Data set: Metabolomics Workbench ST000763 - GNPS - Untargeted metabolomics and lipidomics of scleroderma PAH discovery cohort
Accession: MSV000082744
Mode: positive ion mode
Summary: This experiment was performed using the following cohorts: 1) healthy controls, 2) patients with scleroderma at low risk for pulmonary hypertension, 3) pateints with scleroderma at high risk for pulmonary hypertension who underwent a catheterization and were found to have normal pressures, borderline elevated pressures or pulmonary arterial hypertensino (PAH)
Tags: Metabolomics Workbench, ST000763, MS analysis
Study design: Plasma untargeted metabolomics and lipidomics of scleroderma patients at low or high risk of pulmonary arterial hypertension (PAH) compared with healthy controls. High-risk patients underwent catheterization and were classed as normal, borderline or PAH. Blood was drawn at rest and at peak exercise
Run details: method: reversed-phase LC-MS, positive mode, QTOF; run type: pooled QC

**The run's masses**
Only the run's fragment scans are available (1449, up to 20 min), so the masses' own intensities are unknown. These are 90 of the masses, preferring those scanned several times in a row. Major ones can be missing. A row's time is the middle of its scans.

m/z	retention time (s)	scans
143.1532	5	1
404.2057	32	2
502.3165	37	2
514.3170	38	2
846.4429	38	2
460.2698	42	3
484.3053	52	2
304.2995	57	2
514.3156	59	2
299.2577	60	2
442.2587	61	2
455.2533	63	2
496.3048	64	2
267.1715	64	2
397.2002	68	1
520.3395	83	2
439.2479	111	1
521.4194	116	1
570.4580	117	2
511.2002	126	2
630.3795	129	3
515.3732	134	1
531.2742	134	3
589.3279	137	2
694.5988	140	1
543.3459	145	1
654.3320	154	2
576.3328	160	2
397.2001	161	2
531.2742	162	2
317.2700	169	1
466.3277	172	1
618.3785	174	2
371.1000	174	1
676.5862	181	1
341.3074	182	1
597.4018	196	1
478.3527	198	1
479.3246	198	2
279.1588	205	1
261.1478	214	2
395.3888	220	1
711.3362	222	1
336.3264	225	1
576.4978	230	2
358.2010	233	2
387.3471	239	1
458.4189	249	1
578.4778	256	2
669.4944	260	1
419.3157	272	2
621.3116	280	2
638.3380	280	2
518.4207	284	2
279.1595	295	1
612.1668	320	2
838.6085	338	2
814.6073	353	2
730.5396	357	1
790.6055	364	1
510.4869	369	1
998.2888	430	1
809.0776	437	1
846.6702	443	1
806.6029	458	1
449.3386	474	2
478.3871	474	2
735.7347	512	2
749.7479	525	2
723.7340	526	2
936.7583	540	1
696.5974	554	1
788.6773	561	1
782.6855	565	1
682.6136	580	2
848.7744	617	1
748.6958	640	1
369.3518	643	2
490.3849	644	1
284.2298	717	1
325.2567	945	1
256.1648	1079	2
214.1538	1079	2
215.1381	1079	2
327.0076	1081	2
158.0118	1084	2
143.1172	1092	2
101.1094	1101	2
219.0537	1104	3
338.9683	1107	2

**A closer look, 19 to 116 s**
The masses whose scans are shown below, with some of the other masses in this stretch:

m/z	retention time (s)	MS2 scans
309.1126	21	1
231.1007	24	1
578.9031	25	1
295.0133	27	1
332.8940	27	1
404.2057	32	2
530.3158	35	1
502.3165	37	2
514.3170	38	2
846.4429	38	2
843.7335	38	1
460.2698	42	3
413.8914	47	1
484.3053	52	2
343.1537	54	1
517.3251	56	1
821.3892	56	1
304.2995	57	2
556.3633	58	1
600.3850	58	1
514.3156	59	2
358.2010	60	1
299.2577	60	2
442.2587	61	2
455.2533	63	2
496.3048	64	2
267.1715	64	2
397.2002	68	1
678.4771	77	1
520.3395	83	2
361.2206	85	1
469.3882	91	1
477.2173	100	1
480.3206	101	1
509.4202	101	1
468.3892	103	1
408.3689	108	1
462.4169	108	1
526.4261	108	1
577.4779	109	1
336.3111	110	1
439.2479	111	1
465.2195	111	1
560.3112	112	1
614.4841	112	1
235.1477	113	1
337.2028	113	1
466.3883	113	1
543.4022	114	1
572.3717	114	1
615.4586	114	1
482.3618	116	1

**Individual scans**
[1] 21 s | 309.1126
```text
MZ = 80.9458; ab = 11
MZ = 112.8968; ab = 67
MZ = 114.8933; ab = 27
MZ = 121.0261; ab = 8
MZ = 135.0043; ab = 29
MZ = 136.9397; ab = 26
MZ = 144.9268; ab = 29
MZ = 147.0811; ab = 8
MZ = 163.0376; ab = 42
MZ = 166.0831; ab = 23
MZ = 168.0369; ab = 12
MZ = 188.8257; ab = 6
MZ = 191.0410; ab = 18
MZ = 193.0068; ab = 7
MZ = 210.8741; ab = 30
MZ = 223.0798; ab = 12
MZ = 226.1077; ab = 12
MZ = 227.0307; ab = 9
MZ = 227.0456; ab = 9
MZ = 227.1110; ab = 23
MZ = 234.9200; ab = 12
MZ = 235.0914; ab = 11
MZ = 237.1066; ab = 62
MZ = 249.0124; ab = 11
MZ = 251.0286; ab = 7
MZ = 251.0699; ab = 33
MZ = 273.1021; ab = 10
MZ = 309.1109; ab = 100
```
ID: Best ion formula, uncertain: C19H17O4+. Much of the strong signal is not assigned to this ion.

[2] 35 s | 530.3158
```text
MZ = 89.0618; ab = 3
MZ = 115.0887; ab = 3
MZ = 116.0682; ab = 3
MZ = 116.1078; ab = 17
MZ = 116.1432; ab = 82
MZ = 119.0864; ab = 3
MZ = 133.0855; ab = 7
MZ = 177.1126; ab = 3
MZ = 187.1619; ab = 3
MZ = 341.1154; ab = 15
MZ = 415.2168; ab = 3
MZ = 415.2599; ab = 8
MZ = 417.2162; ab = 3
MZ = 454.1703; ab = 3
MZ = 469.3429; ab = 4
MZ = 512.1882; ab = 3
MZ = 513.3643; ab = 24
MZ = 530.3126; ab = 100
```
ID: Small ions: 116.1432 C7H18N+, 116.1078 C6H14NO+.

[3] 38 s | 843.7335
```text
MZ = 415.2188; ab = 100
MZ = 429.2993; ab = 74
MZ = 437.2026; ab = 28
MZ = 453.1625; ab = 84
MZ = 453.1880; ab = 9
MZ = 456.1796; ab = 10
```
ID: Best ion formula, uncertain: C49H100N2O6P+.

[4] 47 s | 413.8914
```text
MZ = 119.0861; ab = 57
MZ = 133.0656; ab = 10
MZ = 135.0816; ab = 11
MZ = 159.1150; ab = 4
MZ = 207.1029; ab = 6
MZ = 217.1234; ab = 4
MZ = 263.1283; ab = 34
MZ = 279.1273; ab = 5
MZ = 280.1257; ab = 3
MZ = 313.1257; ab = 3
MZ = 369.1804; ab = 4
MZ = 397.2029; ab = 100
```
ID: Small ions: 135.0816 C9H11O+, 119.0861 C9H11+.

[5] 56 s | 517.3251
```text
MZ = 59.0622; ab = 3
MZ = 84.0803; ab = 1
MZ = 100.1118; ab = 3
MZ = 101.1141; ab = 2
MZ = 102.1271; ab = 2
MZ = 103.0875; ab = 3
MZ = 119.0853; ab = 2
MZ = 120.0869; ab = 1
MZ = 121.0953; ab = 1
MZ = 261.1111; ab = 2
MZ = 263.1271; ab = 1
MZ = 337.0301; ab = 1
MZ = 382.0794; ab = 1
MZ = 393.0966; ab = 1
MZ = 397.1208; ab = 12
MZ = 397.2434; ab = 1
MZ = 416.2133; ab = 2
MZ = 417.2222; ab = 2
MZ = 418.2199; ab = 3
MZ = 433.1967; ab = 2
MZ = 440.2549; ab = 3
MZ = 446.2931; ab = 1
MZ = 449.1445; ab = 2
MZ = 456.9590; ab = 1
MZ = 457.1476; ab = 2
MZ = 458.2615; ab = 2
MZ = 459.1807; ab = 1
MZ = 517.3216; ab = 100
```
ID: Small ions: 119.0853 C9H11+, 103.0875 C4H11N2O+, 102.1271 C6H16N+, 100.1118 C6H14N+, 84.0803 C5H10N+.

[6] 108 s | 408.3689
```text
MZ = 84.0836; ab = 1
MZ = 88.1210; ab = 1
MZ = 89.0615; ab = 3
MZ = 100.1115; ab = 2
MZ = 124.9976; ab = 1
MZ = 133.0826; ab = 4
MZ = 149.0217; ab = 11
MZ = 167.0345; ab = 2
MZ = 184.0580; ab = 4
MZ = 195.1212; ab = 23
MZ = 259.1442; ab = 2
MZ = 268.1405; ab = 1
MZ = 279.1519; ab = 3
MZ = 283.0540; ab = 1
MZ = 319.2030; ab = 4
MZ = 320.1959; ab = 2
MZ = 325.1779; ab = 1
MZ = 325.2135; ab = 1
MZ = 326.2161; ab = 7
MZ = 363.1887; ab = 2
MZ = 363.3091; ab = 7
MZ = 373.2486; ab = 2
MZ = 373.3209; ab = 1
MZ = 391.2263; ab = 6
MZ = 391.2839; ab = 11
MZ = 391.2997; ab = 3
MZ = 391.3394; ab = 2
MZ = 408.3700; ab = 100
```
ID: Best ion formula, uncertain: C22H50NO5+.

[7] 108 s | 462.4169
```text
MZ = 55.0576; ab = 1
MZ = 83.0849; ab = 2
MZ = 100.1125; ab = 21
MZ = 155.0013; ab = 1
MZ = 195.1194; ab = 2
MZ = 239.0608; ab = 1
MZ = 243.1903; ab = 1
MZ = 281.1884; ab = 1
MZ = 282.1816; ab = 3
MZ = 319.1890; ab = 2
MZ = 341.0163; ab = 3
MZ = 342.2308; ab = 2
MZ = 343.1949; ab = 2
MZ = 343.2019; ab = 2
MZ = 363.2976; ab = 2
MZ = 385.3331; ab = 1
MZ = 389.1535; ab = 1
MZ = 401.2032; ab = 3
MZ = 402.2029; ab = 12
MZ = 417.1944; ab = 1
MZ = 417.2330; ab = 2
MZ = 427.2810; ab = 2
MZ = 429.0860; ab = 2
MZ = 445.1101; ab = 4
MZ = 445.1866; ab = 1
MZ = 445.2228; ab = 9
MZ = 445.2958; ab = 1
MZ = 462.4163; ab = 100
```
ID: Small ions: 100.1125 C6H14N+, 83.0849 C6H11+.

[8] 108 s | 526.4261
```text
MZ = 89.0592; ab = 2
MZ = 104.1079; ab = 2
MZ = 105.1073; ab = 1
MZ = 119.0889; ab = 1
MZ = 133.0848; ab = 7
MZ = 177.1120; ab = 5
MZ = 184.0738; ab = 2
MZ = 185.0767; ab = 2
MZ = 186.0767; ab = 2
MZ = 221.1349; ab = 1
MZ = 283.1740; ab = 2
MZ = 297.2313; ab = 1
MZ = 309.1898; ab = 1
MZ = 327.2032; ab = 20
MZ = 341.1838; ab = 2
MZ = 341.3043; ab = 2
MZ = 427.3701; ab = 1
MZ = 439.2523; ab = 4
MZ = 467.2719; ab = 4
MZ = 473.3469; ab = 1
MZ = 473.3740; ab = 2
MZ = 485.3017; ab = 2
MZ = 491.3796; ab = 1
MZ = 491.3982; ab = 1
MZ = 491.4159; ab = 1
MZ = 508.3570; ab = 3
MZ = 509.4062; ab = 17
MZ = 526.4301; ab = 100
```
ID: The ion is C34H56NO3+.

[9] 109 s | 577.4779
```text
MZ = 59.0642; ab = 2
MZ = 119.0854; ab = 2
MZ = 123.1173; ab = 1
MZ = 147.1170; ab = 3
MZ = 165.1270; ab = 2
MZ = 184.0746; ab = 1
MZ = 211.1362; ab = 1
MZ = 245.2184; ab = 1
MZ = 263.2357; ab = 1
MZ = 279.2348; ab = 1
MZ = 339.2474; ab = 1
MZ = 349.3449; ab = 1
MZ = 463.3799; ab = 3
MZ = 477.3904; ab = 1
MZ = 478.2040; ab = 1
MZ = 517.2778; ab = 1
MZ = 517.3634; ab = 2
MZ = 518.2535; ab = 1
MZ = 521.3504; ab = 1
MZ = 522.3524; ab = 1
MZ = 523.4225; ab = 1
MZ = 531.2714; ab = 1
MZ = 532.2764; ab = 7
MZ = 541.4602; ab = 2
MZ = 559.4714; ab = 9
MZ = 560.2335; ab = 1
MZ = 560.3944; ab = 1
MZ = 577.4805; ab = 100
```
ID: Small ions: 147.1170 C11H15+, 123.1173 C9H15+, 119.0854 C9H11+.

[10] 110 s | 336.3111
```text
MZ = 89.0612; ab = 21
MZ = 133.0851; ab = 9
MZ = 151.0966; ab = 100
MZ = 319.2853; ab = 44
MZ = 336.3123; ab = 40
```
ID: Likely Triethylene Glycol Monododecyl Ether, CCCCCCCCCCCCOCCOCCOCCO or a close isomer (C18H38O4, [M+NH4]+). Likely class: Organooxygen compounds.
Peak assignments: m/z 151.0966 C6H15O4+ | m/z 319.2853 C18H39O4+ | m/z 336.3123 precursor

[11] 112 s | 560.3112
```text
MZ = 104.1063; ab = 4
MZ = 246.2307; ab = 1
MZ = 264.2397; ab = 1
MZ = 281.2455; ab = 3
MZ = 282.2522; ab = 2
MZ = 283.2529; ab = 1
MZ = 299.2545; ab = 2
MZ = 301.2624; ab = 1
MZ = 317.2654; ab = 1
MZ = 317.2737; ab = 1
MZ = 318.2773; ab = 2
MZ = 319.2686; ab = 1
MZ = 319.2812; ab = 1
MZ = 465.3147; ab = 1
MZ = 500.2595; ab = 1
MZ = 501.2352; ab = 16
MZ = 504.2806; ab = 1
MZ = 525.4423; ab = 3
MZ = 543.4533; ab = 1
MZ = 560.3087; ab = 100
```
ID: Probably LPC 18:1, C26H52NO7P, as [M+K]+.
Peak assignments: m/z 104.1063 C5H14NO+ | m/z 501.2352 C23H43KO7P+ | m/z 560.3087 precursor

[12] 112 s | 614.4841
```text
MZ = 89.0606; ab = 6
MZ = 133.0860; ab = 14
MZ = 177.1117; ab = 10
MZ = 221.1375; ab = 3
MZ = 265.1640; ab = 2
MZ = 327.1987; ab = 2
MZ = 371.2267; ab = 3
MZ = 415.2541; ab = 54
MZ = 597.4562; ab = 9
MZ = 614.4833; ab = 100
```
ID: C31H68NO10+; most likely C31H64O10 as [M+NH4]+. No structure assigned.
Chance of each structure for C31H64O10 [M+NH4]+: CCCCCCCCCCCCCOCCOCCOCCOCCOCCOCCOCCOCCOCCO (0.05) | CCCCCCCC(CCCCC)OCCOCCOCCOCCOCCOCCOCCOCCOCCO (0.05) | CCCCCCCCCCCC(C)OCCOCCOCCOCCOCCOCCOCCOCCOCCO (in silico) (0.03) | not listed (0.87)
Peak assignments: m/z 89.0606 C4H9O2+ | m/z 133.0860 C6H13O3+ | m/z 177.1117 C8H17O4+ | m/z 221.1375 C10H21O5+ | m/z 371.2267 C16H35O9+ | m/z 415.2541 C18H39O10+ | m/z 597.4562 C31H65O10+ | m/z 614.4833 precursor

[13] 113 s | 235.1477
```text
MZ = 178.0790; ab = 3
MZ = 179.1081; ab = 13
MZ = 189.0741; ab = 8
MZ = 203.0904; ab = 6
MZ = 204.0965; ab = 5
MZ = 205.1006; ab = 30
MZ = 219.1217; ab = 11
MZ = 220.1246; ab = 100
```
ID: Best ion formula, uncertain: C18H19+.
Peak assignments: m/z 205.1006 C16H13+ | m/z 220.1246 C17H16+•

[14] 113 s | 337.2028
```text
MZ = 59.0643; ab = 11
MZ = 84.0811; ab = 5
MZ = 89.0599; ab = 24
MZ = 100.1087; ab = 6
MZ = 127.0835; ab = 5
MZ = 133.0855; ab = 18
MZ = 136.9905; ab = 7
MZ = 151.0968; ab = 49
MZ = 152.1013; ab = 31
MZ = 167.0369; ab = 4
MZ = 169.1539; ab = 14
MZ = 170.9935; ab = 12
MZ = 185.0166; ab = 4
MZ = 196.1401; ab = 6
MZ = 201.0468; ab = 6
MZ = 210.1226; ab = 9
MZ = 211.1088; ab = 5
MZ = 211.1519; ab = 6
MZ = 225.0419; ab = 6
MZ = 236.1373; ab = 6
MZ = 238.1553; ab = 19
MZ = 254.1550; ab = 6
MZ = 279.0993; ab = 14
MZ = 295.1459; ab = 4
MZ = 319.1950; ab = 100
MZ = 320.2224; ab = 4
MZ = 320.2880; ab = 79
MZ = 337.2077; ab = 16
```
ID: Small ions: 89.0599 C4H9O2+, 84.0811 C5H10N+.

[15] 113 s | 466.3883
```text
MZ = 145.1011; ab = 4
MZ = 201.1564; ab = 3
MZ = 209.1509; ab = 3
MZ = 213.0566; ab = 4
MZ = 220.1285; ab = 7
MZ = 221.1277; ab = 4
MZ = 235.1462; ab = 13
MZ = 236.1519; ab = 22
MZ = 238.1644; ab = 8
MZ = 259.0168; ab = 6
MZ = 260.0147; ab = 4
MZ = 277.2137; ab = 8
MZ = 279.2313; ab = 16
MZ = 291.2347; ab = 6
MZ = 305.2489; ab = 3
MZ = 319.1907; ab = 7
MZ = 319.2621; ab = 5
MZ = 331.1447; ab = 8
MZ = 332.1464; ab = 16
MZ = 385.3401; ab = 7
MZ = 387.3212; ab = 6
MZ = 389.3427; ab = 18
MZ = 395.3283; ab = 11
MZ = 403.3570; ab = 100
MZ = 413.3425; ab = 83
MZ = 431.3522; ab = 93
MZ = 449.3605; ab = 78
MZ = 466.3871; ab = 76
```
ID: A weak lead: FA 28:4;O2, C28H48O4, [M+NH4]+.
Peak assignments: m/z 145.1011 C11H13+ | m/z 279.2313 C18H31O2+ | m/z 319.2621 C21H35O2+ | m/z 389.3427 C26H45O2+ | m/z 403.3570 C27H47O2+ | m/z 413.3425 C28H45O2+ | m/z 431.3522 C28H47O3+ | m/z 449.3605 C28H49O4+ | m/z 466.3871 precursor

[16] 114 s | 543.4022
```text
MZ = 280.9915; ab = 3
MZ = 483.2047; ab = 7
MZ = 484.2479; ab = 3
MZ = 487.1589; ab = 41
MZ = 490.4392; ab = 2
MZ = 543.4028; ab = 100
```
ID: Best ion formula, uncertain: C32H56NaO5+. Another ion of the same compound would help confirm this.

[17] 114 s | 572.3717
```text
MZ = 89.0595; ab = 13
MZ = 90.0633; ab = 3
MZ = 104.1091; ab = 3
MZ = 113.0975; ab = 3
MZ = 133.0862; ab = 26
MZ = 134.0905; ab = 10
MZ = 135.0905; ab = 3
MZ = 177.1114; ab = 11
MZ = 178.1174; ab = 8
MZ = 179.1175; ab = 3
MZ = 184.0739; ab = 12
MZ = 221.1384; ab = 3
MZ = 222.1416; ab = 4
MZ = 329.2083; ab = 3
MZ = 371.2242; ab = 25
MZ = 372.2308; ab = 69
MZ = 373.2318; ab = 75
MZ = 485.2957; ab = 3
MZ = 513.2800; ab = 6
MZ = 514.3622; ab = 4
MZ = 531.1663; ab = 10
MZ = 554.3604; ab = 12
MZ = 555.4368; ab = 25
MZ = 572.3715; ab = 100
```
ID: The ion is C30H55NO7P+. Likely class: Glycerophospholipids.
Peak assignments: m/z 184.0739 C5H15NO4P+ | m/z 329.2083 C14H34O6P+ | m/z 371.2242 C19H34NO4P+• | m/z 372.2308 C19H35NO4P+ | m/z 554.3604 C30H53NO6P+ | m/z 572.3715 precursor

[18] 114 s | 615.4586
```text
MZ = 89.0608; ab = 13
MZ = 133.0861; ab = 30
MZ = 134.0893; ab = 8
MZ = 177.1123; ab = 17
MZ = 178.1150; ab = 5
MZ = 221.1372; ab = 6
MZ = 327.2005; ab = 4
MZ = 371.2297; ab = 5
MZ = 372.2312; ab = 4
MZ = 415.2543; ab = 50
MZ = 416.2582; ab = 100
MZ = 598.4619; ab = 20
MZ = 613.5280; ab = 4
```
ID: The ion is C36H64NaO6+. Another ion of the same compound would help confirm this.

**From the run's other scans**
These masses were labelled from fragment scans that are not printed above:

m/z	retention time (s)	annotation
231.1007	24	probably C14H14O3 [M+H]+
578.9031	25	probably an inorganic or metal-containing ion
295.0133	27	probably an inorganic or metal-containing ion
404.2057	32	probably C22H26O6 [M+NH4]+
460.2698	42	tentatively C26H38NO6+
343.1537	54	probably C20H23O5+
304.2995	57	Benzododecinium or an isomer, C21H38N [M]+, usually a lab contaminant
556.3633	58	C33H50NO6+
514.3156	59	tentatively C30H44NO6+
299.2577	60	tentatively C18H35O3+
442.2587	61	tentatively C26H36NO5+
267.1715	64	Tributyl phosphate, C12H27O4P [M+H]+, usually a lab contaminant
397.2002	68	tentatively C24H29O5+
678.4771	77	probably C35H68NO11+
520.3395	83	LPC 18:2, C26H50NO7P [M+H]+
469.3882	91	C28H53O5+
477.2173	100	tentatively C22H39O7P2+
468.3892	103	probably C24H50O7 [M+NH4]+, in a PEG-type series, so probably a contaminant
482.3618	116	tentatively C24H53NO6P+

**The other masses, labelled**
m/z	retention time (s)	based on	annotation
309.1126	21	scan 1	tentatively C19H17O4+ (the spectrum may be mixed)
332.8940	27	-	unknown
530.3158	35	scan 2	unknown
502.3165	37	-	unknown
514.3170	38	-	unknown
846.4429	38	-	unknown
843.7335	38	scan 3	tentatively C49H100N2O6P+
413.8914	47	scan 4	unknown
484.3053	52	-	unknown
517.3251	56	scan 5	unknown
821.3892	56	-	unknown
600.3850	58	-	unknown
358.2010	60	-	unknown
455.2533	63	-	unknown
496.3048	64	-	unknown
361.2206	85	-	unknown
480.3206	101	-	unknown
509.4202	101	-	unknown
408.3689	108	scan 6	tentatively C22H50NO5+
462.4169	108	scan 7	unknown
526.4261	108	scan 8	probably C34H56NO3+
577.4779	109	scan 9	unknown
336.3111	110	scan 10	likely Triethylene Glycol Monododecyl Ether or an isomer, C18H38O4 [M+NH4]+, usually a lab contaminant
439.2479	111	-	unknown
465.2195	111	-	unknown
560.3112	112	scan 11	likely LPC 18:1, C26H52NO7P [M+K]+
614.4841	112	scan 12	probably C31H64O10 [M+NH4]+, in a PEG-type series, so probably a contaminant
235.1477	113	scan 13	tentatively C18H19+
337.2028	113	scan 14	unknown
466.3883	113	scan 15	tentatively FA 28:4;O2, C28H48O4 [M+NH4]+
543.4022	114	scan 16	tentatively C32H56NaO5+
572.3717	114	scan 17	C30H55NO7P+
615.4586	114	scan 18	probably C36H64NaO6+